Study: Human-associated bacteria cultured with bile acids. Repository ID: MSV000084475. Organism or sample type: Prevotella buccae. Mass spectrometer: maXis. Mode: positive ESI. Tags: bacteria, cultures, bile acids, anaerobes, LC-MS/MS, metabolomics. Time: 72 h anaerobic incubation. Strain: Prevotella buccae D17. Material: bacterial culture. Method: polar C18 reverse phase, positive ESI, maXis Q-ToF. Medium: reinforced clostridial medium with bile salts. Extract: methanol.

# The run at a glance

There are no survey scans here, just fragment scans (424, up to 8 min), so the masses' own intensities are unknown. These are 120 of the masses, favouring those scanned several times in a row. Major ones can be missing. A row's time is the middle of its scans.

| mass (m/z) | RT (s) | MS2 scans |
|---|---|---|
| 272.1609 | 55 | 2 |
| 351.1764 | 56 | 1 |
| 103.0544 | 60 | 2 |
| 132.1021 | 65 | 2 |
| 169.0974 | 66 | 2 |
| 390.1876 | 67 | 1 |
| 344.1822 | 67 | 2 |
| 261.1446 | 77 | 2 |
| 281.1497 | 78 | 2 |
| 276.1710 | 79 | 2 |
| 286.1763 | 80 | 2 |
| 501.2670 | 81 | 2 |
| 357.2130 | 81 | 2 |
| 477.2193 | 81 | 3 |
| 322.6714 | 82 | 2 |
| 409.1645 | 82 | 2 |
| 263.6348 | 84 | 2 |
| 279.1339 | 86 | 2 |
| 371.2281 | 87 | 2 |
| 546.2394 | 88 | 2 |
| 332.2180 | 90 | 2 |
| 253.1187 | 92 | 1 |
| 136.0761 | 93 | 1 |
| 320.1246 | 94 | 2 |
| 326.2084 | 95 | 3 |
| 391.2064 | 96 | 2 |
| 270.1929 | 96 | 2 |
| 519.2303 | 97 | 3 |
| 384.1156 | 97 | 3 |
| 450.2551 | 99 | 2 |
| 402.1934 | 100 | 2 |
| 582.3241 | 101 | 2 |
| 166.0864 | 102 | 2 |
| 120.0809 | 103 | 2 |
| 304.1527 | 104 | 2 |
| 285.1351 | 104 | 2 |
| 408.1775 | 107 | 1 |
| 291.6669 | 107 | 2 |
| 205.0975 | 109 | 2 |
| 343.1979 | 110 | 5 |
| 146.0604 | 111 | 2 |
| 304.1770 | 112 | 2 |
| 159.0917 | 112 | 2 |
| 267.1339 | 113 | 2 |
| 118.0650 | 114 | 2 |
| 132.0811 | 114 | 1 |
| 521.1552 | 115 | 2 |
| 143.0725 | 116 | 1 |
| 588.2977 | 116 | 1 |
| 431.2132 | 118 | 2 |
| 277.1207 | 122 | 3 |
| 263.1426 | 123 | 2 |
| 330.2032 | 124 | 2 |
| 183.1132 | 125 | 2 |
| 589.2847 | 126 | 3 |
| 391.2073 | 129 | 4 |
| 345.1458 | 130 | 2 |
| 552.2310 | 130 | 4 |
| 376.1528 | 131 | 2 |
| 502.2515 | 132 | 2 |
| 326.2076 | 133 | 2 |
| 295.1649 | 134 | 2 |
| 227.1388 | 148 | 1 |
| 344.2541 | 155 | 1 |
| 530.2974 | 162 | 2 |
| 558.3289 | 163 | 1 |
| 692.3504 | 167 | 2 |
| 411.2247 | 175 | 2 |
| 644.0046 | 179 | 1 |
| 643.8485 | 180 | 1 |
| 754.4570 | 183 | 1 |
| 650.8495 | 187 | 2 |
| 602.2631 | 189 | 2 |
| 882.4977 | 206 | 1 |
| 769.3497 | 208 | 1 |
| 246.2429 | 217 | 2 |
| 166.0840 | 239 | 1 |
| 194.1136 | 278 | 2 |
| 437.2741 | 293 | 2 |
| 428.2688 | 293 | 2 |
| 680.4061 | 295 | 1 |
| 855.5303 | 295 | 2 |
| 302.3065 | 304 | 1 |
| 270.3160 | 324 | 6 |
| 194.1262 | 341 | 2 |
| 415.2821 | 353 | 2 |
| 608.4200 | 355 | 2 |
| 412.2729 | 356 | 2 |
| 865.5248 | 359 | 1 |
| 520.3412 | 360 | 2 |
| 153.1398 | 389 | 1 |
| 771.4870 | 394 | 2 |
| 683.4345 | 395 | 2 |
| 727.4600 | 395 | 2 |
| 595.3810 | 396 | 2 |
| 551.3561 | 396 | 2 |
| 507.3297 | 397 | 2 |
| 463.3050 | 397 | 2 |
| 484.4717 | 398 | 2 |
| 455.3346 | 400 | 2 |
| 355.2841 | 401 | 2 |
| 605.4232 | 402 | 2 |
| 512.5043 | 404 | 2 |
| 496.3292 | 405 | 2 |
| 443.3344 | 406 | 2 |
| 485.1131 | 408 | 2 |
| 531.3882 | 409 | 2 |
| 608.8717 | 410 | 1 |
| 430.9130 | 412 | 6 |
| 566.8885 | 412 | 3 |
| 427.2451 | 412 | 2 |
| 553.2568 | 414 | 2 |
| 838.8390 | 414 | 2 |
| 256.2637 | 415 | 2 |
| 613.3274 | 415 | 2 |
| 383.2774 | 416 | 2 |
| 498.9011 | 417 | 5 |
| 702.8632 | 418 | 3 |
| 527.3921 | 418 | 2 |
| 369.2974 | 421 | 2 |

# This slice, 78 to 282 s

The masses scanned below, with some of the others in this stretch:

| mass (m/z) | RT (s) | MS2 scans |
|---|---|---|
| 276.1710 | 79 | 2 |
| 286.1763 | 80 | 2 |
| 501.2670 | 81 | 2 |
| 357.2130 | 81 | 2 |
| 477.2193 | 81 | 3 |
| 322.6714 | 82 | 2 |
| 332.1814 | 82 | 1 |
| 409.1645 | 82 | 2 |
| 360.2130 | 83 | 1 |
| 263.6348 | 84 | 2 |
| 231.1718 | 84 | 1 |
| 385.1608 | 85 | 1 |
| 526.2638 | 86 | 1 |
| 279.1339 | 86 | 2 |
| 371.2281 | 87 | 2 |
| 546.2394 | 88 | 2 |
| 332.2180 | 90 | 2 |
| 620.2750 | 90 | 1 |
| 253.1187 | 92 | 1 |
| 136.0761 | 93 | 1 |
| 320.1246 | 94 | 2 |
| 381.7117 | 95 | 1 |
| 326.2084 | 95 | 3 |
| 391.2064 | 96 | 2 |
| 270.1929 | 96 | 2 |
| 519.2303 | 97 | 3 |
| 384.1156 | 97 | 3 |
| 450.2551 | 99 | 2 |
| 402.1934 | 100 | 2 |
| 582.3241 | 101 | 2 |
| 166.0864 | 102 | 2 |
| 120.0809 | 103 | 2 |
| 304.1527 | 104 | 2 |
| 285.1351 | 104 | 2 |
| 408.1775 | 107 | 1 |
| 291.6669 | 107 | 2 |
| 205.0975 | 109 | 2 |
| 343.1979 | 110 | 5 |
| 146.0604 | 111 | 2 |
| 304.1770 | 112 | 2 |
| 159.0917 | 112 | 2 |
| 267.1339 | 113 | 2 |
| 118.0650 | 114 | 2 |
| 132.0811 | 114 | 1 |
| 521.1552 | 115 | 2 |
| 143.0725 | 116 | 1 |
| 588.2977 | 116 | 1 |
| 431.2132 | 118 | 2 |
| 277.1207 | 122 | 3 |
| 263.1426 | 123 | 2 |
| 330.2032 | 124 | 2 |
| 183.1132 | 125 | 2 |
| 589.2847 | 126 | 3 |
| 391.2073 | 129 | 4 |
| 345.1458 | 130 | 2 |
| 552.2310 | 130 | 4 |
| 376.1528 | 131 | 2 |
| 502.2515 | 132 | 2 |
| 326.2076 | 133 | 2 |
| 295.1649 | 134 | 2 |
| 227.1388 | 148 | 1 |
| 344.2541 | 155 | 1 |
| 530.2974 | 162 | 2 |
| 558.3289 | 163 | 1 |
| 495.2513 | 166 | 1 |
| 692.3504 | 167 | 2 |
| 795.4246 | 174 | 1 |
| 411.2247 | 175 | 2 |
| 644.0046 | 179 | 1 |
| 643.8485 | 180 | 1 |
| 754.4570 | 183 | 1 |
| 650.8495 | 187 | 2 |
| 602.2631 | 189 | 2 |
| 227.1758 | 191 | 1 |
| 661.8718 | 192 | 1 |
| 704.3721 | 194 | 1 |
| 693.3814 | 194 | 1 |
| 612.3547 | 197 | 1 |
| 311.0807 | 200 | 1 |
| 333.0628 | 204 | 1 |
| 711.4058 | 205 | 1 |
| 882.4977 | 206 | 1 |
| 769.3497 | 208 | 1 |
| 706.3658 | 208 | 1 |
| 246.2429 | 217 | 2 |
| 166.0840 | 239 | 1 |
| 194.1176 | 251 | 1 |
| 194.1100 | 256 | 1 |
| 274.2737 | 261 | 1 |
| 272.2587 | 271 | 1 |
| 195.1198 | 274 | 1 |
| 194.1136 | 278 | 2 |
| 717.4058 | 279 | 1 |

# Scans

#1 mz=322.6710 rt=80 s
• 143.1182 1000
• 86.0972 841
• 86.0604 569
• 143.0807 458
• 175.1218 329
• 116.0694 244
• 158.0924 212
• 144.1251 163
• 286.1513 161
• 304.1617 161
Low-mass fragments fit 86.0972 C5H12N+, 86.0604 C4H8NO+. Possible markers: 86.0972 (leucine or isoleucine immonium).

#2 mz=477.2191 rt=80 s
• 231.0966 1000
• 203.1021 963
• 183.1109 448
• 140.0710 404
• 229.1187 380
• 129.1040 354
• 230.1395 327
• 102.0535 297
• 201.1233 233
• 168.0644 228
C19H33N4O10+; most likely C19H32N4O10 as [M+H]+. No structure assigned. A better scan would help confirm this. Confidence 0.89.
Peaks:
- 231.0966 C9H15N2O5+
- 230.1395 C11H20NO4+
- 229.1187 C10H17N2O4+
- 203.1021 C8H15N2O4+
- 201.1233 C9H17N2O3+
- 168.0644 C6H8N4O2+•
- 140.0710 C7H10NO2+

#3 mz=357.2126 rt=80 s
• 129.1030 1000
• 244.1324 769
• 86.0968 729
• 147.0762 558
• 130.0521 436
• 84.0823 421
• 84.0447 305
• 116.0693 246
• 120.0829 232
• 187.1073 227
C16H29N4O5+; most likely C16H28N4O5 as [M+H]+. No structure assigned. A better scan would help confirm this. Confidence 0.74.
Peaks:
- 244.1324 C15H18NO2+
- 187.1073 C8H15N2O3+
- 147.0762 C5H11N2O3+
- 130.0521 C8H6N2+•
- 129.1030 C6H13N2O+
- 86.0968 C5H12N+
- 84.0447 C4H6NO+
Structure candidates for C16H28N4O5 [M+H]+, most likely first:
- Ile-Pro-Gln, CCC(C)C(N)C(=O)N1CCCC1C(=O)NC(CCC(N)=O)C(=O)O (0.28)
- Leu-Pro-Gln, CC(C)CC(N)C(=O)N1CCCC1C(=O)NC(CCC(N)=O)C(=O)O (0.14)
- other (0.58)

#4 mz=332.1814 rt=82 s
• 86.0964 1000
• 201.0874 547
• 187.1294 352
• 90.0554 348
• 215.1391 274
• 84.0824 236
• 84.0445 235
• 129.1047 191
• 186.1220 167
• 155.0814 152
C14H26N3O6+; most likely C14H25N3O6 as [M+H]+. No structure assigned. Confidence 0.76.
Peaks:
- 215.1391 C10H19N2O3+
- 201.0874 C8H13N2O4+
- 155.0814 C7H11N2O2+
- 90.0554 C3H8NO2+
- 86.0964 C5H12N+
- 84.0445 C4H6NO+
Structure candidates for C14H25N3O6 [M+H]+, most likely first:
- Ile-Glu-Ala, CCC(C)C(N)C(=O)NC(CCC(=O)O)C(=O)NC(C)C(=O)O (0.22)
- Ala-Glu-Ile, CCC(C)C(NC(=O)C(CCC(=O)O)NC(=O)C(C)N)C(=O)O (0.04)
- Glu-Ala-Leu, CC(C)CC(NC(=O)C(C)NC(=O)C(N)CCC(=O)O)C(=O)O (0.04)
- other (0.70)

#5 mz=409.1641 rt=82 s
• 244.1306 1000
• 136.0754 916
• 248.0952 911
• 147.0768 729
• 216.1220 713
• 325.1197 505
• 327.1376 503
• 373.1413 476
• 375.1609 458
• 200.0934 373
Mass differences fit 2 H2O to 373.1413.

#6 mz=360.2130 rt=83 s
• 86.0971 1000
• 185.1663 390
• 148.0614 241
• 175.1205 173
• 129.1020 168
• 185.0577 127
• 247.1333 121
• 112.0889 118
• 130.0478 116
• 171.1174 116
C16H30N3O6+; most likely C16H29N3O6 as [M+H]+. No structure assigned. Confidence 0.80.
Peaks:
- 247.1333 C15H19O3+
- 185.0577 C10H7N3O+•
- 171.1174 C13H15+
- 148.0614 C5H10NO4+
- 129.1020 C6H13N2O+
- 86.0971 C5H12N+
Structure candidates for C16H29N3O6 [M+H]+, most likely first:
- Leu-Val-Glu, CC(C)CC(N)C(=O)NC(C(=O)NC(CCC(=O)O)C(=O)O)C(C)C (0.22)
- Val-Ile-Glu, CCC(C)C(NC(=O)C(N)C(C)C)C(=O)NC(CCC(=O)O)C(=O)O (0.09)
- Ile-Val-Glu, CCC(C)C(N)C(=O)NC(C(=O)NC(CCC(=O)O)C(=O)O)C(C)C (0.08)
- Leu-Leu-Asp, CC(C)CC(N)C(=O)NC(CC(C)C)C(=O)NC(CC(=O)O)C(=O)O (0.05)
- other (0.56)

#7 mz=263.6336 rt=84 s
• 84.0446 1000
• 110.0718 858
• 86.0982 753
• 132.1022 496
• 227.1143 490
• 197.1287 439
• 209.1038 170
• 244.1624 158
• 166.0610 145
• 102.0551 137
No annotation.

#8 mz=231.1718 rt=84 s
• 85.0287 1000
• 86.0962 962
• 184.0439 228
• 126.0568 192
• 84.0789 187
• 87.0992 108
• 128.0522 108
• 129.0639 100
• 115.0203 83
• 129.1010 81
Tentatively ValylIsoleucine, CCC(C)C(NC(=O)C(N)C(C)C)C(=O)O or a related isomer (C11H22N2O3, [M+H]+). Confidence 0.53. Likely class: Carboxylic acids and derivatives. A better scan would help confirm this.
Peaks:
- 86.0962 C5H12N+
- 85.0287 C4H5O2+

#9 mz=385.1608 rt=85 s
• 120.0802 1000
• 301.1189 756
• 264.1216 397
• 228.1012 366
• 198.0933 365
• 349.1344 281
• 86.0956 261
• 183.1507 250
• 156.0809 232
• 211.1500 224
Ion formula probably C17H25N2O8+. A better scan would help confirm this. Confidence 0.71.
Peaks:
- 301.1189 C16H17N2O4+
- 264.1216 C14H18NO4+
- 228.1012 C14H14NO2+
- 156.0809 C11H10N+
- 120.0802 C8H10N+
- 86.0956 C5H12N+

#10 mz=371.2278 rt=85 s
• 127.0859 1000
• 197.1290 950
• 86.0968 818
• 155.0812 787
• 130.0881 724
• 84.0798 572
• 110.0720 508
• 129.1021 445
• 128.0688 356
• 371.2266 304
Ion formula probably C17H31N4O5+. Confidence 0.66.
Peaks:
- 371.2266 C17H31N4O5+ precursor
- 197.1290 C10H17N2O2+
- 155.0812 C7H11N2O2+
- 129.1021 C6H13N2O+
- 127.0859 C6H11N2O+
- 110.0720 C5H8N3+
- 86.0968 C5H12N+
- 84.0798 C5H10N+

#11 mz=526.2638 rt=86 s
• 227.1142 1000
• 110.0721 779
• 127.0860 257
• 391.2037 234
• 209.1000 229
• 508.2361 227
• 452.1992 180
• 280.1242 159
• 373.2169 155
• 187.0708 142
C22H36N7O8+; most likely C22H35N7O8 as [M+H]+. No structure assigned. A better scan would help confirm this. Confidence 0.71.
Peaks:
- 452.1992 C19H28N6O7+•
- 391.2037 C15H29N5O7+•
- 280.1242 C8H18N5O6+
- 227.1142 C9H15N4O3+
- 187.0708 C7H11N2O4+
- 127.0860 C6H11N2O+
- 110.0721 C5H8N3+
Structure candidates for C22H35N7O8 [M+H]+, most likely first:
- CCC(C)C(NC(=O)CNC(=O)C(N)CCC(=O)O)C(=O)NC(Cc1cnc[nH]1)C(=O)NC(C)C(=O)O (in silico) (0.09)
- CC(C)CC(NC(=O)CNC(=O)C(N)CCC(=O)O)C(=O)NC(Cc1cnc[nH]1)C(=O)NC(C)C(=O)O (0.05)
- other (0.86)

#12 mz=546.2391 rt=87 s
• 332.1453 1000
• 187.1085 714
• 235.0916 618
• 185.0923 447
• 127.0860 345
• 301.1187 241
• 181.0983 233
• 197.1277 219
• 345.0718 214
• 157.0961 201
Ion formula probably C22H36N5O11+. A better scan would help confirm this. Confidence 0.69.
Peaks:
- 332.1453 C13H22N3O7+
- 235.0916 C8H15N2O6+
- 197.1277 C10H17N2O2+
- 187.1085 C8H15N2O3+
- 185.0923 C8H13N2O3+
- 127.0860 C6H11N2O+

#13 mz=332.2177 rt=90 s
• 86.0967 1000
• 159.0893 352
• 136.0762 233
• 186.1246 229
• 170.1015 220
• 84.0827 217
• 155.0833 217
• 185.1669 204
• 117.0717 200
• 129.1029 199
Ion formula probably C15H30N3O5+. Confidence 0.66.
Peaks:
- 186.1246 C8H16N3O2+
- 136.0762 C8H10NO+
- 129.1029 C6H13N2O+
- 86.0967 C5H12N+
Structure candidates for C15H29N3O5 [M+H]+, most likely first:
- Marimastat, CNC(=O)C(NC(=O)C(CC(C)C)C(O)C(=O)NO)C(C)(C)C (0.17)
- Ile-Leu-Ser, CCC(C)C(N)C(=O)NC(CC(C)C)C(=O)NC(CO)C(=O)O (0.04)
- Ile-Ser-Ile, CCC(C)C(N)C(=O)NC(CO)C(=O)NC(C(=O)O)C(C)CC (0.03)
- other (0.76)

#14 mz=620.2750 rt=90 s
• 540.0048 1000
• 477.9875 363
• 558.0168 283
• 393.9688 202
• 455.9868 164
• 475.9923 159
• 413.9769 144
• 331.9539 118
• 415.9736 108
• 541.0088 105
Ion formula probably C25H42N5O13+. A better scan would help confirm this. Much of the strong signal is not assigned to this ion.

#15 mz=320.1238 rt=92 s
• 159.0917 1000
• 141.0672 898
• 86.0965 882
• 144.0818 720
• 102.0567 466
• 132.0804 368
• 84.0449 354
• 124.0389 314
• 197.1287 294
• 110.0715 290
Ion formula probably C15H18N3O5+. Confidence 0.66. Likely class: Carboxylic acids and derivatives.
Peaks:
- 159.0917 C10H11N2+
- 132.0804 C9H10N+
- 124.0389 C6H6NO2+
- 110.0715 C5H8N3+
- 86.0965 C5H12N+
- 84.0449 C4H6NO+
Structure candidates for C15H17N3O5 [M+H]+, most likely first:
- Tryptophyl-Aspartate, NC(Cc1c[nH]c2ccccc12)C(=O)NC(CC(=O)O)C(=O)O (0.39)
- CC(NC(=O)C(N)Cc1c[nH]c2ccccc12)(C(=O)O)C(=O)O (in silico) (0.03)
- other (0.58)

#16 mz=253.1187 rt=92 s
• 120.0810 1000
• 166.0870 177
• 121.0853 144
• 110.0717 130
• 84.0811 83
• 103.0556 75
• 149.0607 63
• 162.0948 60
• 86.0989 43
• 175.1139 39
C12H17N2O4+; most likely C12H16N2O4 as [M+H]+. No structure assigned. Confidence 0.87. Likely class: Carboxylic acids and derivatives.
Peaks:
- 166.0870 C9H12NO2+ (C3H5NO2 lost)
- 149.0607 C9H9O2+
- 120.0810 C8H10N+
- 84.0811 C5H10N+

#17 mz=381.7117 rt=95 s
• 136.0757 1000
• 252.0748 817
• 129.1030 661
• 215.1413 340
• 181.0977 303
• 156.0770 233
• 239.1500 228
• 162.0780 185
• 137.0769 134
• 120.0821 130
Low-mass fragments fit 129.1030 C6H13N2O+.

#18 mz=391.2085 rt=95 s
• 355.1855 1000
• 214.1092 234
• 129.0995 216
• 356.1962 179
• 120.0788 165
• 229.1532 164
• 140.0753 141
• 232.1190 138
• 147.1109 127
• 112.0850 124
C17H31N2O8+; most likely C17H30N2O8 as [M+H]+. No structure assigned. A better scan would help confirm this. Confidence 0.73.
Peaks:
- 356.1962 C17H28N2O6+•
- 355.1855 C17H27N2O6+ (2 H2O lost)
- 232.1190 C10H18NO5+
- 214.1092 C13H14N2O+•

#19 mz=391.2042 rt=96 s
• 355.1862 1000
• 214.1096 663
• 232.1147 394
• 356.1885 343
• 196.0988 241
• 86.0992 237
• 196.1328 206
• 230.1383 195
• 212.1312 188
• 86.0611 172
Unassigned.

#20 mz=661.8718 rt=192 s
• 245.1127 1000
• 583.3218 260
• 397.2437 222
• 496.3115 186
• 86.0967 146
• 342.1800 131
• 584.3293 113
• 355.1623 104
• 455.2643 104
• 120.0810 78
Low-mass fragments fit 120.0810 C8H10N+, 86.0967 C5H12N+.

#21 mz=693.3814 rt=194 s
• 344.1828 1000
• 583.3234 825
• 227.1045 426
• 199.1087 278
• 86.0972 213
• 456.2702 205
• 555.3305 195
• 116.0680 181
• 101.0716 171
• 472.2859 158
Low-mass fragments fit 101.0716 C4H9N2O+, 86.0972 C5H12N+. Possible markers: 86.0972 (leucine or isoleucine immonium).

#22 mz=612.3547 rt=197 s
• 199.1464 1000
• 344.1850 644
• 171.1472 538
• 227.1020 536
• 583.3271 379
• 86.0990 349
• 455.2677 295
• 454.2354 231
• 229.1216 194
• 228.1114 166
Unassigned.

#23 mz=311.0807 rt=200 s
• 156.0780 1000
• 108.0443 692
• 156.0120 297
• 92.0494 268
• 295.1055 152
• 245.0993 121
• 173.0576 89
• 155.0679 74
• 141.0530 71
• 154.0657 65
[M+H]+ of C12H14N4O4S. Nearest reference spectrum Sulfadimethoxine, COc1cc(NS(=O)(=O)c2ccc(N)cc2)nc(OC)n1; the fit is partial, so an isomer is as likely. Alternative with the same formula: Sulfadoxine (COc1ncnc(NS(=O)(=O)c2ccc(N)cc2)c1OC). (Benzenoids > Benzene and substituted derivatives).
Peaks:
- 156.0120 C6H6NO2S+
- 154.0657 C11H8N+
- 108.0443 C6H6NO+
- 92.0494 C6H6N+

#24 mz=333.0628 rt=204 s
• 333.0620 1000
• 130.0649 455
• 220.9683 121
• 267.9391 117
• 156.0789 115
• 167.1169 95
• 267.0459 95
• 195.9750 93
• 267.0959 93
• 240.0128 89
Elutes with scan 23, and together they fit one molecule, C12H14N4O4S, as [M+H]+ there and [M+Na]+ here. That would make the ion C12H14N4NaO4S+.

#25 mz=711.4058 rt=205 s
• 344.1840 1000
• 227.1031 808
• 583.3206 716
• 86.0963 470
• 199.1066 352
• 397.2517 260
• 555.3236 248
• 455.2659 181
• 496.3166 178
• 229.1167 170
Low-mass fragments fit 86.0963 C5H12N+. Possible markers: 86.0963 (leucine or isoleucine immonium).

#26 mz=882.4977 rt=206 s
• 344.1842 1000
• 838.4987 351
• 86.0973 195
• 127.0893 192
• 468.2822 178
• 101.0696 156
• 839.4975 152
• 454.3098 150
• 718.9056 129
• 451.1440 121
Low-mass fragments fit 86.0973 C5H12N+. Possible markers: 86.0973 (leucine or isoleucine immonium).

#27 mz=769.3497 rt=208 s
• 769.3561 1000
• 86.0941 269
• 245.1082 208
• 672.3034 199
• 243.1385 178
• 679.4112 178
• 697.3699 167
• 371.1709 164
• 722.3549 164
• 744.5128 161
Ion formula probably C39H50N6NaO9+. Another ion of the same compound would help confirm this. Confidence 0.53.
Peaks:
- 769.3561 C39H50N6NaO9+ precursor
- 243.1385 C16H19O2+

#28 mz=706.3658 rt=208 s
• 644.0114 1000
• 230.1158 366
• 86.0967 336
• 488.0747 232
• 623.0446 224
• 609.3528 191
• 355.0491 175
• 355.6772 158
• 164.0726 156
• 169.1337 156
Low-mass fragments fit 169.1337 C9H17N2O+, 86.0967 C5H12N+. Possible markers: 86.0967 (leucine or isoleucine immonium).

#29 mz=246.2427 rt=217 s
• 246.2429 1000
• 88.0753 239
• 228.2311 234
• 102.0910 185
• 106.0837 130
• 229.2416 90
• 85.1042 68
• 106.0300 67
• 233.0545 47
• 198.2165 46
Ion formula C14H32NO2+; adduct and structure open.

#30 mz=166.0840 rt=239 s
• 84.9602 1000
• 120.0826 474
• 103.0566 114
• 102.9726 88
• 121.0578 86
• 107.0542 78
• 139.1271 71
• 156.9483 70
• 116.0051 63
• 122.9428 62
Ion formula probably C7H13NNaO2+. May be an in-source fragment. Much of the strong signal is not assigned to this ion.

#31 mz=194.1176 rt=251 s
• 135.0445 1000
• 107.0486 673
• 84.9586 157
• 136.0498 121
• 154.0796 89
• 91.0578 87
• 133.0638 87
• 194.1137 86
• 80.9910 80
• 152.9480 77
Ion formula C11H16NO2+; adduct and structure open. A better scan would help confirm this. Confidence 0.98.
Peaks:
- 135.0445 C8H7O2+ (C3H9N lost)
- 133.0638 C9H9O+ (C2H7NO lost)
- 107.0486 C7H7O+ (C4H9NO lost)
Structure candidates, most likely first:
- (4-carboxyphenyl)methyl-trimethylazanium, C[N+](C)(C)Cc1ccc(C(=O)O)cc1 as [M]+ (0.13)
- 2-phenyl-2-(trimethylazaniumyl)acetate, C[N+](C)(C)C(C(=O)[O-])c1ccccc1 as [M+H]+ (0.03)
- C[N+](C)(C)CC(=O)c1ccc(O)cc1 as [M]+ (in silico) (0.03)
- other (0.81)

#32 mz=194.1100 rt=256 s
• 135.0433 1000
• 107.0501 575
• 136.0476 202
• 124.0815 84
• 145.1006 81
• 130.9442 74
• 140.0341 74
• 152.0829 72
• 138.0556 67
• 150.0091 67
Unknown.

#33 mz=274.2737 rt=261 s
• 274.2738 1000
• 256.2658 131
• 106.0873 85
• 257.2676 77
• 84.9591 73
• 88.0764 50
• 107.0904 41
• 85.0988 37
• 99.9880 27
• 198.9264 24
Ion formula probably C16H36NO2+.

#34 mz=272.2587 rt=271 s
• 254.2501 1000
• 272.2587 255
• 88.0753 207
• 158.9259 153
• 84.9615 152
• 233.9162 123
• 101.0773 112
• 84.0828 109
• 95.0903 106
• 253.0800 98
C16H34NO2+; most likely C16H33NO2 as [M+H]+. No structure assigned.

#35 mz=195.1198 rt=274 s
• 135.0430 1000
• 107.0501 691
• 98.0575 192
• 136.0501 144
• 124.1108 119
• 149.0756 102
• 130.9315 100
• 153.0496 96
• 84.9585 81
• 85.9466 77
Ion formula probably C11H16NO2+. What was isolated is the M+1 isotope of that ion.

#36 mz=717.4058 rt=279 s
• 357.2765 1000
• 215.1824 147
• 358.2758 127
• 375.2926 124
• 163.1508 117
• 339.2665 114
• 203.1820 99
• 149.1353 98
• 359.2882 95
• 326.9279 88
Ion formula probably C36H61O14+. A better scan would help confirm this.

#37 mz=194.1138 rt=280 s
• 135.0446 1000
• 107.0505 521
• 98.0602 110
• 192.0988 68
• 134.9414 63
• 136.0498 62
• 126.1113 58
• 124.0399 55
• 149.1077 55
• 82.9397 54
Low-mass fragments fit 98.0602 C5H8NO+.

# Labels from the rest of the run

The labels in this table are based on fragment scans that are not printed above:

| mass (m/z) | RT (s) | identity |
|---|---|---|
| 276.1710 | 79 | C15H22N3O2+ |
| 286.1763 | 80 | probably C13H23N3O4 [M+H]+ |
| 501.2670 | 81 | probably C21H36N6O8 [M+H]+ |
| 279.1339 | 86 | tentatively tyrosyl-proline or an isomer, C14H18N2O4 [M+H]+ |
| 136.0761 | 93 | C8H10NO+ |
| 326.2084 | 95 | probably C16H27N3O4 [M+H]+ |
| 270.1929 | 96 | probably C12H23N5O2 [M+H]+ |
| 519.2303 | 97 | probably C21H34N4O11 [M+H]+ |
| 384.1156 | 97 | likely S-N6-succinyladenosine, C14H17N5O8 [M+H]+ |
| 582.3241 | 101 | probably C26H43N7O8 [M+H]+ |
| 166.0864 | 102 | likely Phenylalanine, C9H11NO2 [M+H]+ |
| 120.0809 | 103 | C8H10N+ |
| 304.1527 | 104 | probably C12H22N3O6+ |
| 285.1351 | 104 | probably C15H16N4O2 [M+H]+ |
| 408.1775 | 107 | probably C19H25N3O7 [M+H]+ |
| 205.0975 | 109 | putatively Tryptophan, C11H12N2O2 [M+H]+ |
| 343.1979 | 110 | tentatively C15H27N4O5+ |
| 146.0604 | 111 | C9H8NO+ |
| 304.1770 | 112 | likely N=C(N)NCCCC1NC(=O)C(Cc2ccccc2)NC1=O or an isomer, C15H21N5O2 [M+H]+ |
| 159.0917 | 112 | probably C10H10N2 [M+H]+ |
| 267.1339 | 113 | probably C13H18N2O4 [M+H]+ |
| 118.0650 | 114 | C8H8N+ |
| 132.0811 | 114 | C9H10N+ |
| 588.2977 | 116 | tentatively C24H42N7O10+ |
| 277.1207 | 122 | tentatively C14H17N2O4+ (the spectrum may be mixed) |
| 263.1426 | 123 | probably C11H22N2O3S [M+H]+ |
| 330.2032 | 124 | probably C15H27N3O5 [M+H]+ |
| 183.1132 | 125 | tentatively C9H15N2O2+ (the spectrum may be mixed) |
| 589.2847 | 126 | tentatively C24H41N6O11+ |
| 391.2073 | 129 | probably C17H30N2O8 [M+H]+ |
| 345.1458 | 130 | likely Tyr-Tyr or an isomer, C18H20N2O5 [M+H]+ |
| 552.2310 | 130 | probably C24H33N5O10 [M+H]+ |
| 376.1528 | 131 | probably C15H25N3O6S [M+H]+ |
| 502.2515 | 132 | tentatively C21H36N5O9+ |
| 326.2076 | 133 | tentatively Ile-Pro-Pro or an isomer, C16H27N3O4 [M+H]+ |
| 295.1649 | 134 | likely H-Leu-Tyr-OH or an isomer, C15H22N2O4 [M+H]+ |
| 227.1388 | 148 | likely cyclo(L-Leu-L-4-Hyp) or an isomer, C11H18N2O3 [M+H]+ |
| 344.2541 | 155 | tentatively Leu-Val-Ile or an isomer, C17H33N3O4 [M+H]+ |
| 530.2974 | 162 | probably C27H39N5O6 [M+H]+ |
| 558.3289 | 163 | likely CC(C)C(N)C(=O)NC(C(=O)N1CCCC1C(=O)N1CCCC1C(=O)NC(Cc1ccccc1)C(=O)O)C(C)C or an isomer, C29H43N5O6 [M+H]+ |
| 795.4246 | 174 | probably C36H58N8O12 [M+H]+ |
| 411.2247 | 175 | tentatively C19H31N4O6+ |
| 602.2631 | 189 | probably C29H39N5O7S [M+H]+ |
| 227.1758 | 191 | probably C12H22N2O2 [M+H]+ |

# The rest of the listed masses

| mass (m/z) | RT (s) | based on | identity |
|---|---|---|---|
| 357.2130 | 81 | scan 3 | probably C16H28N4O5 [M+H]+ |
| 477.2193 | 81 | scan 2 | probably C19H32N4O10 [M+H]+ |
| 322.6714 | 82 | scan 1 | unassigned |
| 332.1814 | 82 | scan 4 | probably C14H25N3O6 [M+H]+ |
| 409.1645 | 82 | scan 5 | unassigned |
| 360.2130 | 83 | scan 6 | probably C16H29N3O6 [M+H]+ |
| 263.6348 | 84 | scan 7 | unassigned |
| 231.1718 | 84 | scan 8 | tentatively ValylIsoleucine or an isomer, C11H22N2O3 [M+H]+ |
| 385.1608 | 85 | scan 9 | tentatively C17H25N2O8+ |
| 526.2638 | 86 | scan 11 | probably C22H35N7O8 [M+H]+ |
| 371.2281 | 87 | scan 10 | tentatively C17H31N4O5+ |
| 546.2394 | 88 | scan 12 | tentatively C22H36N5O11+ |
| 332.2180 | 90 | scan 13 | tentatively C15H30N3O5+ |
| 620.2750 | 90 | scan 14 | tentatively C25H42N5O13+ (the spectrum may be mixed) |
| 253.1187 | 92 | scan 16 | probably C12H16N2O4 [M+H]+ |
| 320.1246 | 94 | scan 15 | tentatively C15H18N3O5+ |
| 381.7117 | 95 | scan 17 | unassigned |
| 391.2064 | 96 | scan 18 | probably C17H30N2O8 [M+H]+ |
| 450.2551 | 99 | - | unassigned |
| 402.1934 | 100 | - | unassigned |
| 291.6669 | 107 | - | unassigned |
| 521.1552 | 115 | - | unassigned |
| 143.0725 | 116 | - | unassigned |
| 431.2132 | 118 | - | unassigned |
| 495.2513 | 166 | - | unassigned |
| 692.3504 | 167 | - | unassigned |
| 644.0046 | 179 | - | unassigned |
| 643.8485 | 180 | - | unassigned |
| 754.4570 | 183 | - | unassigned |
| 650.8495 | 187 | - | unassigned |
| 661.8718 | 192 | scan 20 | unassigned |
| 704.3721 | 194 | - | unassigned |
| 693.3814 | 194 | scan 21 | unassigned |
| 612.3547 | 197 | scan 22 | unassigned |
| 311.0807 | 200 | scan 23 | tentatively Sulfadimethoxine or an isomer, C12H14N4O4S [M+H]+, often an added standard |
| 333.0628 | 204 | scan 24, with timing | probably [M+Na]+ of the molecule that gives 311.0807 (tentatively Sulfadimethoxine or an isomer), often an added standard |
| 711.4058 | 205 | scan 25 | unassigned |
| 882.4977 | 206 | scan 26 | unassigned |
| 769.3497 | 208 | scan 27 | tentatively C39H50N6NaO9+ |
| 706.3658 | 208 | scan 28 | unassigned |
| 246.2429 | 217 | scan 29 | probably C14H32NO2+ |
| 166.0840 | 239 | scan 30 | tentatively C7H13NNaO2+ (the spectrum may be mixed) |
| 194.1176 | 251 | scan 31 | probably C11H16NO2+ |
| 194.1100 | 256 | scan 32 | unassigned |
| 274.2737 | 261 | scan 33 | tentatively C16H36NO2+ |
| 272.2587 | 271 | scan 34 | probably C16H33NO2 [M+H]+ |
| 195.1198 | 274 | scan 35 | perhaps an isotope peak of C11H16NO2+ |
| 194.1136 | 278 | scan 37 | unassigned |
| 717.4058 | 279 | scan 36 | tentatively C36H61O14+ |

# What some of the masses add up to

- At 200 s, 2 masses probably come from one molecule, tentatively Sulfadimethoxine or an isomer (C12H14N4O4S), often an added standard: 311.0807 [M+H]+ and 333.0628 [M+Na]+.